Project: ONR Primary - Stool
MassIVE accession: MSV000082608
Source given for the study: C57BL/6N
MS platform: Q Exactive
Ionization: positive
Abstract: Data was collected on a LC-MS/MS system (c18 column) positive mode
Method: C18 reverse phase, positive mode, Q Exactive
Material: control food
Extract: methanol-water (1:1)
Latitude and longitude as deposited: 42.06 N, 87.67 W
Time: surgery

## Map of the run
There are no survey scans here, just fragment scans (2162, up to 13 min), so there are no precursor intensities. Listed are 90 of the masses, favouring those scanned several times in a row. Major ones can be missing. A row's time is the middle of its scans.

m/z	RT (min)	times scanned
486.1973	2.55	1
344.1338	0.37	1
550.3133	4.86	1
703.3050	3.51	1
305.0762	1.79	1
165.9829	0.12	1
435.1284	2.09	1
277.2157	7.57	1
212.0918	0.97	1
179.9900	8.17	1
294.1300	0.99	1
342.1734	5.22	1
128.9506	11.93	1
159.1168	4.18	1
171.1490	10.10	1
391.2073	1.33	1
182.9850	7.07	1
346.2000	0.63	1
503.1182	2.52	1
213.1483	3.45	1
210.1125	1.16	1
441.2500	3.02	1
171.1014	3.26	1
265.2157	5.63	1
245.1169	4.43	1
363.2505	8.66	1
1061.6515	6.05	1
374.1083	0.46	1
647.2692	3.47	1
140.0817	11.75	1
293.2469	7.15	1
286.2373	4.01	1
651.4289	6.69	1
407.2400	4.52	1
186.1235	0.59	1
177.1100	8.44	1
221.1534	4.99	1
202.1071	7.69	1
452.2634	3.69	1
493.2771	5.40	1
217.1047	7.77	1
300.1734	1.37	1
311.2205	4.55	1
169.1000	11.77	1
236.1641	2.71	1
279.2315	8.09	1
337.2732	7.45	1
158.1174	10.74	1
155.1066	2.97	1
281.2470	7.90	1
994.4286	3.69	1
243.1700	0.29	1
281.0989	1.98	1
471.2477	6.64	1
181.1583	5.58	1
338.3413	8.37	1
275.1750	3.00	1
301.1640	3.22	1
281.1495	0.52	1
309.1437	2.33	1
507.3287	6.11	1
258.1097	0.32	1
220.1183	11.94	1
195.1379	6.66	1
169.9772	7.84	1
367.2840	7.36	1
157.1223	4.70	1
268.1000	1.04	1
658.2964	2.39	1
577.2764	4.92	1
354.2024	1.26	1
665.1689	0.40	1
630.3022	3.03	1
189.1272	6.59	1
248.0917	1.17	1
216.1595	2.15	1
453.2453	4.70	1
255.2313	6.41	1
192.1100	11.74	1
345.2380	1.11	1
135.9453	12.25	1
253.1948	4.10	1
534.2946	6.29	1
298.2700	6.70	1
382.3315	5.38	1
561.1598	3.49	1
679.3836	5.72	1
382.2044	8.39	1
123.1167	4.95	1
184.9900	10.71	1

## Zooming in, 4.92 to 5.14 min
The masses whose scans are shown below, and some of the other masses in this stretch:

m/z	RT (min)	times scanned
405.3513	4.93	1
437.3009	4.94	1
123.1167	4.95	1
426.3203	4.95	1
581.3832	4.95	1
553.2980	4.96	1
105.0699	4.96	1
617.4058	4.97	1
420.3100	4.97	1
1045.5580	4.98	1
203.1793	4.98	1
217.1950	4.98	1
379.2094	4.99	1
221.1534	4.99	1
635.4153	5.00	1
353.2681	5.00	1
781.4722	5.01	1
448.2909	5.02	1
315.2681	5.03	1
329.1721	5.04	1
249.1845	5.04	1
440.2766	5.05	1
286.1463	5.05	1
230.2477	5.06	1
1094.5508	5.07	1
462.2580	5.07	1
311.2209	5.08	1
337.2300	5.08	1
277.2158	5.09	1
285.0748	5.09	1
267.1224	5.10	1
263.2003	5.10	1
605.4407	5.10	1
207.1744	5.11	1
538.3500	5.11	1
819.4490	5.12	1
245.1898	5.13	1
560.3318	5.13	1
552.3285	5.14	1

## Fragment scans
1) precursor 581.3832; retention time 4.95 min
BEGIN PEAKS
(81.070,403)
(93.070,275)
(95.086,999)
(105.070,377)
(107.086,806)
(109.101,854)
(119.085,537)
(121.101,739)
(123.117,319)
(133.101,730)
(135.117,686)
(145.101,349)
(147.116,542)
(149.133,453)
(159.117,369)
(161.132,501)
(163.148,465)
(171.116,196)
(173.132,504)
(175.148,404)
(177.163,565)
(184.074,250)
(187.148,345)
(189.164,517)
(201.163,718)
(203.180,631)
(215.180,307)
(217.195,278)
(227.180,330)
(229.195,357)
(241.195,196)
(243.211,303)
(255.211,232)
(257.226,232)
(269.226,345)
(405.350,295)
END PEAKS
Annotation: Tentative composition C36H53O6+. Estimated probability 0.78.
Annotated peaks: 81.070 C6H9+; 93.070 C7H9+; 95.086 C7H11+; 105.070 C8H9+; 107.086 C8H11+; 109.101 C8H13+; 119.085 C9H11+; 121.101 C9H13+; 123.117 C9H15+; 133.101 C10H13+; 135.117 C10H15+; 145.101 C11H13+; 147.116 C11H15+; 149.133 C11H17+; 159.117 C12H15+; 161.132 C12H17+; 163.148 C12H19+; 171.116 C13H15+; 173.132 C13H17+; 175.148 C13H19+; 177.163 C13H21+; 187.148 C14H19+; 189.164 C14H21+; 201.163 C15H21+; 203.180 C15H23+; 215.180 C16H23+; 217.195 C16H25+; 227.180 C17H23+; 229.195 C17H25+; 241.195 C18H25+; 243.211 C18H27+; 255.211 C19H27+; 257.226 C19H29+; 269.226 C20H29+; 405.350 C30H45+

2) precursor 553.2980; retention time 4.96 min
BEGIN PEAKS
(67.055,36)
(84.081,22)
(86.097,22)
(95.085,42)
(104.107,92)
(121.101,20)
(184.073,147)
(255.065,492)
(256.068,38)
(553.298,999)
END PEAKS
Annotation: Tentative composition C27H46NaO10+. This scan alone may not settle the call. Estimated probability 0.75.
Annotated peaks: 67.055 C5H7+; 95.085 C7H11+; 121.101 C9H13+; 255.065 C15H11O4+; 553.298 precursor

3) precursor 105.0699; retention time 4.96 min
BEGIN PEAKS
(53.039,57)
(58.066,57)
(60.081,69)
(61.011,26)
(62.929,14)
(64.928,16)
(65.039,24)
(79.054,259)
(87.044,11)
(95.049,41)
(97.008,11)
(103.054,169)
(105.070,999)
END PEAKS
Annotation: Composition C8H9+; not identified further.

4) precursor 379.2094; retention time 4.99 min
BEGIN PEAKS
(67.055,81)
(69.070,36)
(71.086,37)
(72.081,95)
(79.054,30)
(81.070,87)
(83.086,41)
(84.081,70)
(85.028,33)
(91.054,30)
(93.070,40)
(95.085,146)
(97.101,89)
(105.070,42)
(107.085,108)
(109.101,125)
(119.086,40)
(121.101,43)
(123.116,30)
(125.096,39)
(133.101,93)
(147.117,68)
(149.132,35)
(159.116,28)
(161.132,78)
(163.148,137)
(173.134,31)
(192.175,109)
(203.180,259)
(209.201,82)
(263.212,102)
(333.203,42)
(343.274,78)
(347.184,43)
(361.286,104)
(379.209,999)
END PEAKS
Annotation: Neutral losses: CH4O to 347.184. Small ions: 163.148 C12H19+, 161.132 C12H17+, 149.132 C11H17+, 147.117 C11H15+, 133.101 C10H13+, 125.096 C8H13O+, 123.116 C9H15+, 121.101 C9H13+, 119.086 C9H11+, 109.101 C8H13+, 107.085 C8H11+, 105.070 C8H9+, 97.101 C7H13+, 95.085 C7H11+, 93.070 C7H9+, 91.054 C7H7+, 85.028 C4H5O2+, 84.081 C5H10N+, 83.086 C6H11+, 81.070 C6H9+, 79.054 C6H7+, 72.081 C4H10N+, 71.086 C5H11+, 69.070 C5H9+, 67.055 C5H7+. Often a marker: 84.081 (lysine or pipecolate immonium); isomers are possible.

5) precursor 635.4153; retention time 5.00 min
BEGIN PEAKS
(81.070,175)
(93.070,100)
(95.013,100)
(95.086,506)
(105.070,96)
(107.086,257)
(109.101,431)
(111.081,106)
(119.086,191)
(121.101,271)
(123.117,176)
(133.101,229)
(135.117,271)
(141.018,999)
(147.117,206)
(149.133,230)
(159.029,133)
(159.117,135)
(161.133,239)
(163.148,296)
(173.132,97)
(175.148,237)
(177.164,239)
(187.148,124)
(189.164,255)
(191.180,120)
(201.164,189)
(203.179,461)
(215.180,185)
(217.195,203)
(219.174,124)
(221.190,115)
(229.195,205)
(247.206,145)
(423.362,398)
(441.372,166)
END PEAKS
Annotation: C36H59O9+; most likely C36H58O9 as [M+H]+. No structure assigned. Estimated probability 0.89.
Possible structures for C36H58O9 [M+H]+ (probability): soyasapogenol B 3-O-beta-glucuronide, CC1(C)CC(O)C2(C)CCC3(C)C(=CCC4C5(C)CCC(OC6OC(C(=O)O)C(O)C(O)C6O)C(C)(CO)C5CCC43C)C2C1: 0.17; none of these: 0.83
Annotated peaks: 81.070 C6H9+; 93.070 C7H9+; 95.013 C5H3O2+; 95.086 C7H11+; 105.070 C8H9+; 107.086 C8H11+; 109.101 C8H13+; 111.081 C7H11O+; 119.086 C9H11+; 121.101 C9H13+; 123.117 C9H15+; 133.101 C10H13+; 135.117 C10H15+; 141.018 C6H5O4+; 147.117 C11H15+; 149.133 C11H17+; 159.029 C6H7O5+; 159.117 C12H15+; 161.133 C12H17+; 163.148 C12H19+; 173.132 C13H17+; 175.148 C13H19+; 177.164 C13H21+; 187.148 C14H19+; 189.164 C14H21+; 191.180 C14H23+; 201.164 C15H21+; 203.179 C15H23+; 215.180 C16H23+; 217.195 C16H25+; 219.174 C15H23O+; 221.190 C15H25O+; 229.195 C17H25+; 247.206 C17H27O+; 423.362 C30H47O+; 441.372 C30H49O2+

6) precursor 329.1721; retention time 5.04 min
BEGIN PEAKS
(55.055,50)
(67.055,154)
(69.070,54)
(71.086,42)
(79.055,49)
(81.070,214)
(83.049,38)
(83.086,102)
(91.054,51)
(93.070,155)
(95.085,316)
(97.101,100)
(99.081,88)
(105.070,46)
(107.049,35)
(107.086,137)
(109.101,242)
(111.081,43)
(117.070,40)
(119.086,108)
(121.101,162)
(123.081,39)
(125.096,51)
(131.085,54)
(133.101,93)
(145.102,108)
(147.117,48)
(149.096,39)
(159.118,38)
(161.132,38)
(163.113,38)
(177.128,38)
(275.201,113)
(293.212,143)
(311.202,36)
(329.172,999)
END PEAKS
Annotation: Tentative composition C18H26NaO4+. Estimated probability 0.50.
Annotated peaks: 55.055 C4H7+; 67.055 C5H7+; 69.070 C5H9+; 71.086 C5H11+; 79.055 C6H7+; 81.070 C6H9+; 83.049 C5H7O+; 83.086 C6H11+; 91.054 C7H7+; 93.070 C7H9+; 95.085 C7H11+; 97.101 C7H13+; 99.081 C6H11O+; 105.070 C8H9+; 107.049 C7H7O+; 107.086 C8H11+; 109.101 C8H13+; 111.081 C7H11O+; 117.070 C9H9+; 119.086 C9H11+; 121.101 C9H13+; 123.081 C8H11O+; 125.096 C8H13O+; 131.085 C10H11+; 133.101 C10H13+; 145.102 C11H13+; 147.117 C11H15+; 149.096 C10H13O+; 159.118 C12H15+; 161.132 C12H17+; 163.113 C11H15O+; 177.128 C12H17O+; 329.172 precursor

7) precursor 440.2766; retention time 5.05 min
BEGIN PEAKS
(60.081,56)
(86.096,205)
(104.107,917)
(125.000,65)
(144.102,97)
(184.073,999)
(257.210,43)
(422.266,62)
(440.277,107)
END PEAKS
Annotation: Lipid: LPC 12:0 (C20H42NO7P, [M+H]+).
Annotated peaks: 60.081 C3H10N+; 86.096 C5H12N+; 104.107 C5H14NO+; 125.000 C2H6O4P+; 144.102 C7H14NO2+; 184.073 C5H15NO4P+; 257.210 C15H29O3+; 422.266 C20H41NO6P+ (loss of H2O); 440.277 precursor

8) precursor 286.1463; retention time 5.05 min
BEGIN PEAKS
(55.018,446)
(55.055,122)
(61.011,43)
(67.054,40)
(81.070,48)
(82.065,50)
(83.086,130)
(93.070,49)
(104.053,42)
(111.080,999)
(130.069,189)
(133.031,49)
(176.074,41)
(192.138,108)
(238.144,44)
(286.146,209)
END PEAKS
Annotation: Tentative composition C14H24NO3S+. Estimated probability 0.57.
Annotated peaks: 55.018 C3H3O+; 55.055 C4H7+; 61.011 C2H5S+; 67.054 C5H7+; 81.070 C6H9+; 82.065 C5H8N+; 83.086 C6H11+; 93.070 C7H9+; 104.053 C4H10NS+; 111.080 C7H11O+; 130.069 C6H12NS+; 133.031 C5H9O2S+; 176.074 C7H14NO2S+; 192.138 C12H18NO+ (loss of C2H6O2S); 238.144 C13H20NO3+ (loss of CH4S); 286.146 precursor

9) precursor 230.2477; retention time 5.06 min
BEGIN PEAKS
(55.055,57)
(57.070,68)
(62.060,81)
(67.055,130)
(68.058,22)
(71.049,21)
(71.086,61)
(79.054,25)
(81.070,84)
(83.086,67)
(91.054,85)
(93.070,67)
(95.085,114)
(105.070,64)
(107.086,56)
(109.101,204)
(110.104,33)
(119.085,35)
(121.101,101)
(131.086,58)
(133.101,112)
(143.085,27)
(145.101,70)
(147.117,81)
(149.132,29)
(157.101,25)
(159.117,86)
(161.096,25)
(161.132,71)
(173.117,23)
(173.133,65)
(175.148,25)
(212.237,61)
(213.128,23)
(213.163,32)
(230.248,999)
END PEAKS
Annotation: Composition C14H32NO+; not identified further.

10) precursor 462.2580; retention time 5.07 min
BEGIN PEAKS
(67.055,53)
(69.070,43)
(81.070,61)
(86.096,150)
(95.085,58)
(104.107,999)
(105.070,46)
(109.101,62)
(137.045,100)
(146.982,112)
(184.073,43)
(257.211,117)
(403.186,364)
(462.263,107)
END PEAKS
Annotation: Comes out with scan 7, and the two masses fit one molecule, C20H42NO7P, as [M+H]+ there and [M+Na]+ here. Likely the lipid LPC 12:0 (C20H42NO7P, [M+Na]+). Estimated probability 0.71.
Annotated peaks: 67.055 C5H7+; 69.070 C5H9+; 81.070 C6H9+; 86.096 C5H12N+; 95.085 C7H11+; 104.107 C5H14NO+; 105.070 C8H9+; 109.101 C8H13+; 146.982 C2H5NaO4P+; 257.211 C15H29O3+; 403.186 C17H33NaO7P+ (loss of C3H9N); 462.263 precursor

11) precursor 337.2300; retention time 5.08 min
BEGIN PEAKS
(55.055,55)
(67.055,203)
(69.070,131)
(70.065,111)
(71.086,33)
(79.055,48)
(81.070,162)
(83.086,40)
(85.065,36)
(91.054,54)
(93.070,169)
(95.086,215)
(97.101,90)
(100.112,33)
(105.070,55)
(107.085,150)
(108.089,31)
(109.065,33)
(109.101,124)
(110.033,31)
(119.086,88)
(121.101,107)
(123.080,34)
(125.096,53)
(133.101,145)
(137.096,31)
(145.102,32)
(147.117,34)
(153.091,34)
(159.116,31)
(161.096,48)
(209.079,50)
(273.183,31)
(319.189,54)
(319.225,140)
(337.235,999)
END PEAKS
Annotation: Formula candidates: C19H33N2OS+, score 0.42. Small ions: 147.117 C11H15+, 145.102 C11H13+, 137.096 C9H13O+, 133.101 C10H13+, 123.080 C8H11O+, 121.101 C9H13+, 119.086 C9H11+, 109.101 C8H13+, 109.065 C7H9O+, 107.085 C8H11+, 105.070 C8H9+, 100.112 C6H14N+, 97.101 C7H13+, 95.086 C7H11+, 93.070 C7H9+, 91.054 C7H7+, 85.065 C5H9O+, 83.086 C6H11+, 81.070 C6H9+, 79.055 C6H7+, 71.086 C5H11+, 70.065 C4H8N+, 69.070 C5H9+, 67.055 C5H7+, 55.055 C4H7+. Often a marker: 91.054 (benzyl or tropylium), 70.065 (proline immonium); isomers are possible.

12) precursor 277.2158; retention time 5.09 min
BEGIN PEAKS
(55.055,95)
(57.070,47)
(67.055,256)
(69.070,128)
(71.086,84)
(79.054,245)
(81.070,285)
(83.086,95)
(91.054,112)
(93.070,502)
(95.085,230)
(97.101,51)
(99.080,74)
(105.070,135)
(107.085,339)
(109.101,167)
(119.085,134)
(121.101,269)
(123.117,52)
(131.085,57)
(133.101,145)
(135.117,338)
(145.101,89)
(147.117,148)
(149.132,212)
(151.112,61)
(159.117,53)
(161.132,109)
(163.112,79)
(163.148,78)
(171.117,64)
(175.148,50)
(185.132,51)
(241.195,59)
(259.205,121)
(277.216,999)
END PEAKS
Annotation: Composition C18H29O2+; not identified further. Estimated probability 1.00.
Annotated peaks: 55.055 C4H7+; 57.070 C4H9+; 67.055 C5H7+; 69.070 C5H9+; 71.086 C5H11+; 79.054 C6H7+; 81.070 C6H9+; 83.086 C6H11+; 91.054 C7H7+; 93.070 C7H9+; 95.085 C7H11+; 97.101 C7H13+; 99.080 C6H11O+; 105.070 C8H9+; 107.085 C8H11+; 109.101 C8H13+; 119.085 C9H11+; 121.101 C9H13+; 123.117 C9H15+; 131.085 C10H11+; 133.101 C10H13+; 135.117 C10H15+; 145.101 C11H13+; 147.117 C11H15+; 149.132 C11H17+; 151.112 C10H15O+; 159.117 C12H15+; 161.132 C12H17+; 163.112 C11H15O+; 163.148 C12H19+; 175.148 C13H19+; 241.195 C18H25+ (loss of 2 H2O); 259.205 C18H27O+ (loss of H2O); 277.216 precursor

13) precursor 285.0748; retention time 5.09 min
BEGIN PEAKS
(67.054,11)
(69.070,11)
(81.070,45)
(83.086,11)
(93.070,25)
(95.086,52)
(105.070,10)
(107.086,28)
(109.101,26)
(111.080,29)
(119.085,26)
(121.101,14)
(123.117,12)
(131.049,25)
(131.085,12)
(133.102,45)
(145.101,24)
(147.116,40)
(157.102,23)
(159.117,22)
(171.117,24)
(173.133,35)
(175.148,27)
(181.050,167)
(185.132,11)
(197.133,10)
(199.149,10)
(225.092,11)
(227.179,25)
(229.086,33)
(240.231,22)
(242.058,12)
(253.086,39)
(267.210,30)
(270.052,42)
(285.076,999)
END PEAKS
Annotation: Tentative composition C16H13O5+. This ion alone may not settle the call.

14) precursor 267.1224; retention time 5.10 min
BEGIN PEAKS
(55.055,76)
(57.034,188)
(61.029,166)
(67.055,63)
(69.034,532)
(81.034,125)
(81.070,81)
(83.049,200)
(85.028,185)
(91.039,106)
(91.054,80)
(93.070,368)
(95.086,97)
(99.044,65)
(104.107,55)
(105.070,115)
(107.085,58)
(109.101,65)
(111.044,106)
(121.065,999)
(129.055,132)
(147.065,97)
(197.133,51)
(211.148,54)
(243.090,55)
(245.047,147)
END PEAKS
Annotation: Composition C14H19O5+; not identified further. Estimated probability 1.00.
Possible structures for C14H20O6 [M+H-H2O]+ (probability): Cc1ccc(C2OC(CO)C(O)C(C(O)CO)O2)cc1: 0.06; Cc1ccc(C2OCC(O)C(C(O)C(O)CO)O2)cc1: 0.06; none of these: 0.88
Annotated peaks: 55.055 C4H7+; 57.034 C3H5O+; 61.029 C2H5O2+; 67.055 C5H7+; 69.034 C4H5O+; 81.034 C5H5O+; 81.070 C6H9+; 83.049 C5H7O+; 85.028 C4H5O2+; 91.039 C3H7O3+; 91.054 C7H7+; 93.070 C7H9+; 95.086 C7H11+; 99.044 C5H7O2+; 105.070 C8H9+; 107.085 C8H11+; 109.101 C8H13+; 111.044 C6H7O2+; 121.065 C8H9O+; 129.055 C6H9O3+; 147.065 C6H11O4+

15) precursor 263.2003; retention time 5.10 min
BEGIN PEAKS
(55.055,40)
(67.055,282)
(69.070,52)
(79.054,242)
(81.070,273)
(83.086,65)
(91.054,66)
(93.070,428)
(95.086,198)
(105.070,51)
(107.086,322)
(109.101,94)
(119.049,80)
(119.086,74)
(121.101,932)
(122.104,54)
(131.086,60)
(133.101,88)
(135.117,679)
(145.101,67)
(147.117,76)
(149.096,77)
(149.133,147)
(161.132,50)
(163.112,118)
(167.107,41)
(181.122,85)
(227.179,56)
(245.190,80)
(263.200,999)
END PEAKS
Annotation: Composition C17H27O2+; not identified further. Estimated probability 1.00. Likely class: Fatty Acyls.
Annotated peaks: 55.055 C4H7+; 67.055 C5H7+; 69.070 C5H9+; 79.054 C6H7+; 81.070 C6H9+; 83.086 C6H11+; 91.054 C7H7+; 93.070 C7H9+; 95.086 C7H11+; 105.070 C8H9+; 107.086 C8H11+; 109.101 C8H13+; 119.049 C8H7O+; 119.086 C9H11+; 121.101 C9H13+; 131.086 C10H11+; 133.101 C10H13+; 135.117 C10H15+; 145.101 C11H13+; 147.117 C11H15+; 149.096 C10H13O+; 149.133 C11H17+; 161.132 C12H17+; 163.112 C11H15O+; 167.107 C10H15O2+ (loss of C7H12); 181.122 C11H17O2+ (loss of C6H10); 227.179 C17H23+ (loss of 2 H2O); 245.190 C17H25O+ (loss of H2O); 263.200 precursor

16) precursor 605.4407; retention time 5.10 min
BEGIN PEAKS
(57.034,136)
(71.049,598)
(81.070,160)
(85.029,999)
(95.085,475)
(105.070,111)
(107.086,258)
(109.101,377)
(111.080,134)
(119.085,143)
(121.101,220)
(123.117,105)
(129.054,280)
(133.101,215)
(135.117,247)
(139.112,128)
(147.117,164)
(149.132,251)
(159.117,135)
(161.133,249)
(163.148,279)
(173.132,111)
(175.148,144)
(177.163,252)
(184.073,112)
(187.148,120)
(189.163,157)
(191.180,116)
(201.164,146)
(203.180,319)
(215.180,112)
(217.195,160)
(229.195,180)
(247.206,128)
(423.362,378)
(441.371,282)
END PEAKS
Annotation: C36H61O7+; most likely C36H60O7 as [M+H]+. No structure assigned. Estimated probability 0.71.
Annotated peaks: 57.034 C3H5O+; 71.049 C4H7O+; 81.070 C6H9+; 85.029 C4H5O2+; 95.085 C7H11+; 105.070 C8H9+; 107.086 C8H11+; 109.101 C8H13+; 111.080 C7H11O+; 119.085 C9H11+; 121.101 C9H13+; 123.117 C9H15+; 129.054 C6H9O3+; 133.101 C10H13+; 135.117 C10H15+; 139.112 C9H15O+; 147.117 C11H15+; 149.132 C11H17+; 159.117 C12H15+; 161.133 C12H17+; 163.148 C12H19+; 173.132 C13H17+; 175.148 C13H19+; 177.163 C13H21+; 187.148 C14H19+; 189.163 C14H21+; 191.180 C14H23+; 201.164 C15H21+; 203.180 C15H23+; 215.180 C16H23+; 217.195 C16H25+; 229.195 C17H25+; 247.206 C17H27O+; 423.362 C30H47O+; 441.371 C30H49O2+

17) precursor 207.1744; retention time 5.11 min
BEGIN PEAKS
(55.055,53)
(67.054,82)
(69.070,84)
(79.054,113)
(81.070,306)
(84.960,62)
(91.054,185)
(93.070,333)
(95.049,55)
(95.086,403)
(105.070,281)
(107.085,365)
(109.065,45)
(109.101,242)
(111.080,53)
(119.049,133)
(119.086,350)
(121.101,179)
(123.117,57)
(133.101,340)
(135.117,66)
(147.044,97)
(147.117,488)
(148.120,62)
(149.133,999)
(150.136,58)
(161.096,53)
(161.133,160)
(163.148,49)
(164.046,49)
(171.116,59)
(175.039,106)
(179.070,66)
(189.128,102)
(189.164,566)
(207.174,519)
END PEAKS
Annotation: Composition C14H23O+; not identified further. Estimated probability 1.00.
Possible structures for C14H22O [M+H]+ (probability): alpha-Irone, CC(=O)C=CC1C(C)=CCC(C)C1(C)C: 0.10; none of these: 0.90
Annotated peaks: 55.055 C4H7+; 67.054 C5H7+; 69.070 C5H9+; 79.054 C6H7+; 81.070 C6H9+; 91.054 C7H7+; 93.070 C7H9+; 95.049 C6H7O+; 95.086 C7H11+; 105.070 C8H9+; 107.085 C8H11+; 109.065 C7H9O+ (loss of C7H14); 109.101 C8H13+ (loss of C6H10O); 111.080 C7H11O+ (loss of C7H12); 119.086 C9H11+ (loss of C5H12O); 121.101 C9H13+ (loss of C5H10O); 123.117 C9H15+ (loss of C5H8O); 133.101 C10H13+ (loss of C4H10O); 135.117 C10H15+ (loss of C4H8O); 147.117 C11H15+ (loss of C3H8O); 149.133 C11H17+ (loss of C3H6O); 161.133 C12H17+ (loss of C2H6O); 163.148 C12H19+ (loss of C2H4O); 189.164 C14H21+ (loss of H2O); 207.174 precursor

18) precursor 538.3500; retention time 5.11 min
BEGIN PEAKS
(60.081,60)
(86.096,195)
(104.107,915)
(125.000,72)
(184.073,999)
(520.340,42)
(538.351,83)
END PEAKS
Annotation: Lipid LPC 18:1;O (C26H52NO8P, [M+H]+); chains and positions are not fixed. Estimated probability 0.91.
Annotated peaks: 60.081 C3H10N+; 86.096 C5H12N+; 104.107 C5H14NO+; 125.000 C2H6O4P+; 184.073 C5H15NO4P+; 520.340 C26H51NO7P+ (loss of H2O); 538.351 precursor

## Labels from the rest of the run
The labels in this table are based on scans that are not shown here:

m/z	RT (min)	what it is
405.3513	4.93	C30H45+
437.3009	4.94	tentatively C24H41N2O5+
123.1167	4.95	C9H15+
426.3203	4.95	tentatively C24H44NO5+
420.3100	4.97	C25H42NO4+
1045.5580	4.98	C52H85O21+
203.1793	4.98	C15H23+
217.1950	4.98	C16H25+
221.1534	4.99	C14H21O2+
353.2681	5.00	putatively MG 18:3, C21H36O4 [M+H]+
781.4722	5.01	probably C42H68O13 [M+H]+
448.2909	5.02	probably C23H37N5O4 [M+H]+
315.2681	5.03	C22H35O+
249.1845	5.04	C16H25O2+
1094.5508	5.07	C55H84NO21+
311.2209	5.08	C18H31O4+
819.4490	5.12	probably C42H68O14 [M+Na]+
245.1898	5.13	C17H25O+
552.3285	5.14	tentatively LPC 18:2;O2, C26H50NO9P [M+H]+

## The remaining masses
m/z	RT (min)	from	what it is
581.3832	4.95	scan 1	tentatively C36H53O6+
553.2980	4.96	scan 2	tentatively C27H46NaO10+
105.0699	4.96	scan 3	probably C8H9+
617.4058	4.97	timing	probably [M+H-H2O]+ of the molecule that gives 635.4153 (C36H58O9)
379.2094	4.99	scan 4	unknown
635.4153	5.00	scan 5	probably C36H58O9 [M+H]+
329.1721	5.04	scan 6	tentatively C18H26NaO4+
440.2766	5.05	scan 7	LPC 12:0, C20H42NO7P [M+H]+
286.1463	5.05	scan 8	tentatively C14H24NO3S+
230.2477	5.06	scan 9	probably C14H32NO+
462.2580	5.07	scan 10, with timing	probably [M+Na]+ of the molecule that gives 440.2766 (LPC 12:0)
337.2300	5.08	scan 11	unknown
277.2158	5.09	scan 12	C18H29O2+
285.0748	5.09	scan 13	tentatively C16H13O5+
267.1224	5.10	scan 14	C14H19O5+
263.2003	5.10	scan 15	C17H27O2+
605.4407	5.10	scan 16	probably C36H60O7 [M+H]+
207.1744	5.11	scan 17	C14H23O+
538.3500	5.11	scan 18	LPC 18:1;O, C26H52NO8P [M+H]+
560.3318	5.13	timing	probably [M+Na]+ of the molecule that gives 538.3500 (LPC 18:1;O)

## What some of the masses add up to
- At 5.00 min, 2 masses probably come from one molecule, C36H58O9: 635.4153 [M+H]+ and 617.4058 [M+H-H2O]+.
- At 5.05 min, 2 masses probably come from one molecule, LPC 12:0 (C20H42NO7P): 440.2766 [M+H]+ and 462.2580 [M+Na]+.
- At 5.11 min, 2 masses probably come from one molecule, LPC 18:1;O (C26H52NO8P): 538.3500 [M+H]+ and 560.3318 [M+Na]+.